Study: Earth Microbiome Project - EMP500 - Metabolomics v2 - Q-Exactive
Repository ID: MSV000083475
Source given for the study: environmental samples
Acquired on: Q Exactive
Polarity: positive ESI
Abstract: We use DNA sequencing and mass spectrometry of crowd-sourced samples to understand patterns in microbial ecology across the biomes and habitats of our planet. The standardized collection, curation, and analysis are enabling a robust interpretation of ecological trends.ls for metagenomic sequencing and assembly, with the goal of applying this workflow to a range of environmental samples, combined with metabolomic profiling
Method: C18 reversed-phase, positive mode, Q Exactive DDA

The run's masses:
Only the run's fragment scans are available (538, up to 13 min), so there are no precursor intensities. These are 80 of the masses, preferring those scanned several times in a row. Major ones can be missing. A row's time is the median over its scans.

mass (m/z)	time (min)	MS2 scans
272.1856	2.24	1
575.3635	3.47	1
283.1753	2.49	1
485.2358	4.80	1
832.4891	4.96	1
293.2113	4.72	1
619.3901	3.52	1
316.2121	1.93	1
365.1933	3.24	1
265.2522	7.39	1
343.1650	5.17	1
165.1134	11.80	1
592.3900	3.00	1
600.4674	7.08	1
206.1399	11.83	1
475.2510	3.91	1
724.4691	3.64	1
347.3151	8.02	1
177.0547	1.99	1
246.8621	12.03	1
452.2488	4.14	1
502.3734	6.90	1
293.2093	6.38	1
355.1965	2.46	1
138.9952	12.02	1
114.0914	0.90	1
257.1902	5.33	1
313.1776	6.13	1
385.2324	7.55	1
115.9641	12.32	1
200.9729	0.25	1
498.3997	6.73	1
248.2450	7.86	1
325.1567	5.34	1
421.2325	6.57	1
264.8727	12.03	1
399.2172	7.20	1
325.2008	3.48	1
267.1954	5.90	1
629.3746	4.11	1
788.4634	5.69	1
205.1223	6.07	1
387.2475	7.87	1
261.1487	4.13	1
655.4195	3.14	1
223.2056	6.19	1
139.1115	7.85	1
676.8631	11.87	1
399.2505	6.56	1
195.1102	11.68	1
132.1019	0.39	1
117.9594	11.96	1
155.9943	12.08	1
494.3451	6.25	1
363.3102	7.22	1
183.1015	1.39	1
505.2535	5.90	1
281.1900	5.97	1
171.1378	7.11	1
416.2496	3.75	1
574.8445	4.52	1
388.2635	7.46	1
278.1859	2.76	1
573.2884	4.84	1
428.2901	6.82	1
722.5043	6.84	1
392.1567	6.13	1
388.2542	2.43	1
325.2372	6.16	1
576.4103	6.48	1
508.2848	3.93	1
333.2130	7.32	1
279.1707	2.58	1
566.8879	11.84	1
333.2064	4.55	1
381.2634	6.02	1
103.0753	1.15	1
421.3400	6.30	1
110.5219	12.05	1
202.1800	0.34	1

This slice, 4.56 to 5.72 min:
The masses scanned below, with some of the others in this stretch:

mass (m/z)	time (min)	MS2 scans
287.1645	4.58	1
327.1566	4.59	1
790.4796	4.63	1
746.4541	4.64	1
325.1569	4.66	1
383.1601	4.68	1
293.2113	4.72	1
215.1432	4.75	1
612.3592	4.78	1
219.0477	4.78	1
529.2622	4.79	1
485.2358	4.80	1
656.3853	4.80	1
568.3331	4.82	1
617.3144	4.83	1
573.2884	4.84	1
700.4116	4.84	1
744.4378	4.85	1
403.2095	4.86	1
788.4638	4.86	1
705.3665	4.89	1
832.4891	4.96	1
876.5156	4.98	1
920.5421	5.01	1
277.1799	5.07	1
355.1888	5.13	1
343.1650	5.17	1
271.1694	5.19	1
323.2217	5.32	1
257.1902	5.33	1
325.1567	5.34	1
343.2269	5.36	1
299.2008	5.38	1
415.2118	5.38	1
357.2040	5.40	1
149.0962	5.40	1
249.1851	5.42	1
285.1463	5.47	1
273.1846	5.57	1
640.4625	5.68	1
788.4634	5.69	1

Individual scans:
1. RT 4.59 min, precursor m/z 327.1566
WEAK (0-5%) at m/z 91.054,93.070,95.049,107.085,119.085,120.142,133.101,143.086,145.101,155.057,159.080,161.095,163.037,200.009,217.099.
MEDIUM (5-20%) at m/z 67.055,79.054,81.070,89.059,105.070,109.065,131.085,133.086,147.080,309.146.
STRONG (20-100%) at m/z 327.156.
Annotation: Ion formula probably C18H24NaO4+.
Annotated peaks: 327.156 = C18H24NaO4+ precursor; 309.146 = C18H22NaO3+ (H2O lost); 163.037 = C7H8NaO3+; 159.080 = C11H11O+; 147.080 = C10H11O+; 145.101 = C11H13+; 143.086 = C11H11+; 133.101 = C10H13+; 131.085 = C10H11+; 119.085 = C9H11+; 109.065 = C7H9O+; 107.085 = C8H11+; 105.070 = C8H9+; 95.049 = C6H7O+; 93.070 = C7H9+; 91.054 = C7H7+; 81.070 = C6H9+; 79.054 = C6H7+; 67.055 = C5H7+

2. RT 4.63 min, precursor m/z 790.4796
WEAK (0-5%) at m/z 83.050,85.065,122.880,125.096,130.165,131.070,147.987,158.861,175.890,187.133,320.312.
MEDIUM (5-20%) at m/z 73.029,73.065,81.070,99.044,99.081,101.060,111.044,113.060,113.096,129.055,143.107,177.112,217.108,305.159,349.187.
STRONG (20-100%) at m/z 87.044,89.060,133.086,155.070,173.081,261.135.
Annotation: Fragments with one fitting formula: 173.081 C8H13O4+, 155.070 C8H11O3+, 143.107 C8H15O2+, 133.086 C6H13O3+, 129.055 C6H9O3+, 113.096 C7H13O+, 113.060 C6H9O2+, 111.044 C6H7O2+, 101.060 C5H9O2+, 99.081 C6H11O+, 99.044 C5H7O2+, 89.060 C4H9O2+, 87.044 C4H7O2+, 81.070 C6H9+, 73.065 C4H9O+, 73.029 C3H5O2+. Often a marker: 133.086 (polyethylene glycol unit), 89.060 (polyethylene glycol unit); isomers are possible.

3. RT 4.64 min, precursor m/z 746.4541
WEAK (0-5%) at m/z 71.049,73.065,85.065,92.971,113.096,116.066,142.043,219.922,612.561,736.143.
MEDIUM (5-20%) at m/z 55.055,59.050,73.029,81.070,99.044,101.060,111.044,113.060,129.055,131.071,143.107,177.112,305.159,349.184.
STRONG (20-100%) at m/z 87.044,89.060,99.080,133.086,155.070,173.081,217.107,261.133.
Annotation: Ion C34H68NO16+, likely [M+NH4]+ of C34H64O16; structure open.
Annotated peaks: 305.159 = C14H25O7+; 261.133 = C12H21O6+; 217.107 = C10H17O5+; 177.112 = C8H17O4+; 173.081 = C8H13O4+; 155.070 = C8H11O3+; 143.107 = C8H15O2+; 133.086 = C6H13O3+; 131.071 = C6H11O3+; 129.055 = C6H9O3+; 113.060 = C6H9O2+; 111.044 = C6H7O2+; 101.060 = C5H9O2+; 99.080 = C6H11O+; 99.044 = C5H7O2+; 89.060 = C4H9O2+; 87.044 = C4H7O2+; 81.070 = C6H9+; 73.065 = C4H9O+; 73.029 = C3H5O2+; 59.050 = C3H7O+; 55.055 = C4H7+

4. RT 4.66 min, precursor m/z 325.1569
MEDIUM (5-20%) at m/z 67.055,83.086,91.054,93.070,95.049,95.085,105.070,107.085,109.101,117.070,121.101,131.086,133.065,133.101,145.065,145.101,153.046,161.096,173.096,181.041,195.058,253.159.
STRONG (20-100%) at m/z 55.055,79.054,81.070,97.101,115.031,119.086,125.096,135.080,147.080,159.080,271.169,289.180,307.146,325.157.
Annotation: Losses from the precursor: H2O to 307.146, HCl to 289.180. Fragments with one fitting formula: 145.101 C11H13+, 135.080 C9H11O+, 133.101 C10H13+, 131.086 C10H11+, 125.096 C8H13O+, 121.101 C9H13+, 119.086 C9H11+, 117.070 C9H9+, 109.101 C8H13+, 107.085 C8H11+, 105.070 C8H9+, 97.101 C7H13+, 95.085 C7H11+, 95.049 C6H7O+, 93.070 C7H9+, 91.054 C7H7+, 83.086 C6H11+, 81.070 C6H9+, 79.054 C6H7+, 67.055 C5H7+, 55.055 C4H7+. Often a marker: 91.054 (benzyl or tropylium); isomers are possible. Candidate ion formulas, none certain: C18H26ClO3+, score 0.14.

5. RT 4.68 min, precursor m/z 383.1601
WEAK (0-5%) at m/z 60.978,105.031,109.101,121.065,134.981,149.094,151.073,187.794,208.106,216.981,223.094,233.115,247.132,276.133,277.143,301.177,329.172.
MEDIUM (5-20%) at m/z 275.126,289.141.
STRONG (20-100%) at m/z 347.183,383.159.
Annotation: Ion formula probably C18H29ClNaO5+.
Annotated peaks: 383.159 = C18H29ClNaO5+ precursor; 347.183 = C18H28NaO5+ (HCl lost); 289.141 = C15H22NaO4+ (C3H7ClO lost); 275.126 = C14H20NaO4+

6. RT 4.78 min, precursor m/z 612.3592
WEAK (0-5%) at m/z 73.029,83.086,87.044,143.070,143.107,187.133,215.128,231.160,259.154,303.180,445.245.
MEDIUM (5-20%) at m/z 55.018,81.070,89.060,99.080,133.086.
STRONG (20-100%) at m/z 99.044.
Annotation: Ion C28H54NO13+, likely [M+NH4]+ of C28H50O13; structure open.
Annotated peaks: 259.154 = C13H23O5+; 133.086 = C6H13O3+; 99.080 = C6H11O+; 99.044 = C5H7O2+; 89.060 = C4H9O2+; 87.044 = C4H7O2+; 81.070 = C6H9+; 55.018 = C3H3O+

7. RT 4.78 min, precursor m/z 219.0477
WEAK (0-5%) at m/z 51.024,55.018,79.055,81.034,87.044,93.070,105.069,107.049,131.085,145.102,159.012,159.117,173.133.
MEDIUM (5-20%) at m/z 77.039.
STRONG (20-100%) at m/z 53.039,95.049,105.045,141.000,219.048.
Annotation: [M+H]+ of C12H10O2S, probably Diphenylsulfone, O=S(=O)(c1ccccc1)c1ccccc1.
Candidates for C12H10O2S [M+H]+, with the chance of each: 90% Diphenylsulfone, O=S(=O)(c1ccccc1)c1ccccc1; 10% not listed
Annotated peaks: 219.048 = C12H11O2S+ precursor; 141.000 = C6H5O2S+ (*S(=O)(=O)c1ccccc1); 95.049 = C6H7O+; 77.039 = C6H5+ phenyl; 53.039 = C4H5+

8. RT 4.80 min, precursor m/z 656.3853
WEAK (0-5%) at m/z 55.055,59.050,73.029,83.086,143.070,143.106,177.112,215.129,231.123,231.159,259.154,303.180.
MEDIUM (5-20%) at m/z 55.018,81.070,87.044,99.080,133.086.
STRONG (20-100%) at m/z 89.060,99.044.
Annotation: Ion C30H58NO14+, likely [M+NH4]+ of C30H54O14; structure open.
Annotated peaks: 303.180 = C15H27O6+; 133.086 = C6H13O3+; 99.080 = C6H11O+; 99.044 = C5H7O2+; 89.060 = C4H9O2+; 87.044 = C4H7O2+; 81.070 = C6H9+; 55.018 = C3H3O+

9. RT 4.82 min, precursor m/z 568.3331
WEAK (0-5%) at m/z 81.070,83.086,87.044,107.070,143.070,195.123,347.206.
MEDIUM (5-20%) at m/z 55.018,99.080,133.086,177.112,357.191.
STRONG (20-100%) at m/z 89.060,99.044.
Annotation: Ion C26H50NO12+, likely [M+NH4]+ of C26H46O12; structure open.
Annotated peaks: 177.112 = C8H17O4+; 133.086 = C6H13O3+; 99.080 = C6H11O+; 99.044 = C5H7O2+; 89.060 = C4H9O2+; 81.070 = C6H9+; 55.018 = C3H3O+

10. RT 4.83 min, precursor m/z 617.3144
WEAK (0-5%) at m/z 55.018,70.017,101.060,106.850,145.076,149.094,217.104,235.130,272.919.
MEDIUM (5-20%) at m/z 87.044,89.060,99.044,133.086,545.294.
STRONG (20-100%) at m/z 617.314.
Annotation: Elutes with scan 6, and together they fit one molecule, C28H50O13, as [M+NH4]+ there and [M+Na]+ here. [M+Na]+ of C28H50O13; best candidate, uncertain: C#CCOCCOCCOCCOCCOCCOCCOCCOCCOCCOCCOCCOC(=O)C=C.
Candidates for C28H50O13 [M+Na]+, with the chance of each: 66% C#CCOCCOCCOCCOCCOCCOCCOCCOCCOCCOCCOCCOC(=O)C=C; 34% not listed
Annotated peaks: 617.314 = C28H50NaO13+ precursor; 235.130 = C12H20NaO3+; 217.104 = C8H18NaO5+; 149.094 = C8H14NaO+; 133.086 = C6H13O3+; 101.060 = C5H9O2+; 99.044 = C5H7O2+; 89.060 = C4H9O2+; 87.044 = C4H7O2+; 55.018 = C3H3O+

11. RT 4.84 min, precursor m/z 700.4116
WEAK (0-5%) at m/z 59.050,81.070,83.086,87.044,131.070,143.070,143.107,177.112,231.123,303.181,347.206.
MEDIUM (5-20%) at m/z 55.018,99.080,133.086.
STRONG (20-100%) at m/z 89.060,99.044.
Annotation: Ion C32H62NO15+, likely [M+NH4]+ of C32H58O15; structure open.
Annotated peaks: 177.112 = C8H17O4+; 133.086 = C6H13O3+; 99.080 = C6H11O+; 99.044 = C5H7O2+; 89.060 = C4H9O2+; 87.044 = C4H7O2+; 81.070 = C6H9+; 55.018 = C3H3O+

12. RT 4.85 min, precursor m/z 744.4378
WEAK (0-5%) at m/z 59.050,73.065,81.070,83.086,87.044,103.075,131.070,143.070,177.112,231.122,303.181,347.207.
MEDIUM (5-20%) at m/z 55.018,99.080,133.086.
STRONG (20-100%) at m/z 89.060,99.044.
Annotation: Ion C34H66NO16+, likely [M+NH4]+ of C34H62O16; structure open.
Annotated peaks: 177.112 = C8H17O4+; 143.070 = C7H11O3+; 133.086 = C6H13O3+; 99.080 = C6H11O+; 99.044 = C5H7O2+; 89.060 = C4H9O2+; 87.044 = C4H7O2+; 81.070 = C6H9+; 55.018 = C3H3O+

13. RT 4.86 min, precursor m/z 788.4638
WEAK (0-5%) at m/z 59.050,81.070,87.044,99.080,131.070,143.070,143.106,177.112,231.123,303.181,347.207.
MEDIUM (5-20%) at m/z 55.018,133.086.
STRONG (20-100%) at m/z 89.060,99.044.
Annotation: Ion C36H70NO17+, likely [M+NH4]+ of C36H66O17; structure open.
Annotated peaks: 133.086 = C6H13O3+; 99.080 = C6H11O+; 99.044 = C5H7O2+; 89.060 = C4H9O2+; 87.044 = C4H7O2+; 81.070 = C6H9+; 55.018 = C3H3O+

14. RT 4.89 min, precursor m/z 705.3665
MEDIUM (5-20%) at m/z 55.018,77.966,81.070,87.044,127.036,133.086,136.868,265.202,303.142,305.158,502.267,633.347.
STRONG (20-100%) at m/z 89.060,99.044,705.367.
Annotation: Appears at about the same time as scan 11, and together they fit one molecule, C32H58O15, as [M+NH4]+ there and [M+Na]+ here. That would make the ion C32H58NaO15+.
Annotated peaks: 705.367 = C32H58NaO15+ precursor; 305.158 = C12H26NaO7+; 303.142 = C12H24NaO7+; 133.086 = C6H13O3+; 127.036 = C4H8NaO3+; 99.044 = C5H7O2+; 89.060 = C4H9O2+; 87.044 = C4H7O2+; 81.070 = C6H9+; 55.018 = C3H3O+

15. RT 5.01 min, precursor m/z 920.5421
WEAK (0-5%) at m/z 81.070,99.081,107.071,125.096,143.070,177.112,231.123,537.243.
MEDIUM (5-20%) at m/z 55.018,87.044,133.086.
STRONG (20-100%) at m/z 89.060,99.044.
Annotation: Fragments with one fitting formula: 133.086 C6H13O3+, 99.044 C5H7O2+, 89.060 C4H9O2+, 87.044 C4H7O2+, 55.018 C3H3O+. Often a marker: 89.060 (polyethylene glycol unit); isomers are possible.

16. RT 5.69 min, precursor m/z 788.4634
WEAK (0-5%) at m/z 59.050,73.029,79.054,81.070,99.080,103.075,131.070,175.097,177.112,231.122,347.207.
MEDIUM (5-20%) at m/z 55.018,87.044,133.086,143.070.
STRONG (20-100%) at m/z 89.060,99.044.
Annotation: Ion C36H70NO17+, likely [M+NH4]+ of C36H66O17; structure open.
Annotated peaks: 143.070 = C7H11O3+; 133.086 = C6H13O3+; 99.044 = C5H7O2+; 89.060 = C4H9O2+; 87.044 = C4H7O2+; 55.018 = C3H3O+

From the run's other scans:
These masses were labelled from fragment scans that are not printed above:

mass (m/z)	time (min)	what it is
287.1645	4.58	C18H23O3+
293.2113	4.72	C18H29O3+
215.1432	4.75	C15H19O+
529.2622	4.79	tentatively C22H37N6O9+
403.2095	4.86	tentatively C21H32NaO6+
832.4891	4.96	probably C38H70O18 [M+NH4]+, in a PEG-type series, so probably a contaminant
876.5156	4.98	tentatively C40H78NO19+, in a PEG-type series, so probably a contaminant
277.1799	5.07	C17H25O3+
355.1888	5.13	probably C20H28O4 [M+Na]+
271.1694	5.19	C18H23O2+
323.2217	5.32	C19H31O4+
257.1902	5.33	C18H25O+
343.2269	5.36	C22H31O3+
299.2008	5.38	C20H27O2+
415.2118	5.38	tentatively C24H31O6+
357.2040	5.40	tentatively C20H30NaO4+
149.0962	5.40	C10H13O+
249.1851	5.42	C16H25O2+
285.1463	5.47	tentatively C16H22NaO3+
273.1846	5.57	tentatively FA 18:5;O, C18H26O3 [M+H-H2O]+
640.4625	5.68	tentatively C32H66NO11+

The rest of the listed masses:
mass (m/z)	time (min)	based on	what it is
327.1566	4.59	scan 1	tentatively C18H24NaO4+
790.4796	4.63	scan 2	unknown
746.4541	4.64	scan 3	probably C34H64O16 [M+NH4]+
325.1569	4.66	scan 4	unknown
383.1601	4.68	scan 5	tentatively C18H29ClNaO5+
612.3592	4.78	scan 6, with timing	probably [M+NH4]+ of the molecule that gives 617.3144 (C28H50O13), usually a lab contaminant
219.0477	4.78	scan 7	likely Diphenylsulfone, C12H10O2S [M+H]+, usually a lab contaminant
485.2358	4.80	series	probably an ethoxylated polymer, in a series with steps of C2H4O
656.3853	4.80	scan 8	probably C30H54O14 [M+NH4]+, in a PEG-type series, so probably a contaminant
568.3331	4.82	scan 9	probably C26H46O12 [M+NH4]+, in a PEG-type series, so probably a contaminant
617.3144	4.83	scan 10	tentatively C#CCOCCOCCOCCOCCOCCOCCOCCOCCOCCOCCOCCOC(=O)C=C, C28H50O13 [M+Na]+, usually a lab contaminant
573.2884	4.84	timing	probably [M+Na]+ of the molecule that gives 568.3331 (C26H46O12), in a PEG-type series, so probably a contaminant
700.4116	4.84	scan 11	probably C32H58O15 [M+NH4]+, in a PEG-type series, so probably a contaminant
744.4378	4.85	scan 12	probably C34H62O16 [M+NH4]+, in a PEG-type series, so probably a contaminant
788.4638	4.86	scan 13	probably C36H66O17 [M+NH4]+, in a PEG-type series, so probably a contaminant
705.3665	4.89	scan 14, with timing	probably [M+Na]+ of the molecule that gives 700.4116 (C32H58O15), in a PEG-type series, so probably a contaminant
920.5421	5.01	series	probably an ethoxylated polymer, in a series with steps of C2H4O
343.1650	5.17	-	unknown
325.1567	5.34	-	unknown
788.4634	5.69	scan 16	probably C36H66O17 [M+NH4]+

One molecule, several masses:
- At 4.82 min, 2 masses probably come from one molecule, C26H46O12, in a PEG-type series, so probably a contaminant: 568.3331 [M+NH4]+ and 573.2884 [M+Na]+.
- At 4.83 min, 2 masses probably come from one molecule, tentatively C#CCOCCOCCOCCOCCOCCOCCOCCOCCOCCOCCOCCOC(=O)C=C (C28H50O13), usually a lab contaminant: 617.3144 [M+Na]+ and 612.3592 [M+NH4]+.
- At 4.84 min, 2 masses probably come from one molecule, C32H58O15, in a PEG-type series, so probably a contaminant: 700.4116 [M+NH4]+ and 705.3665 [M+Na]+.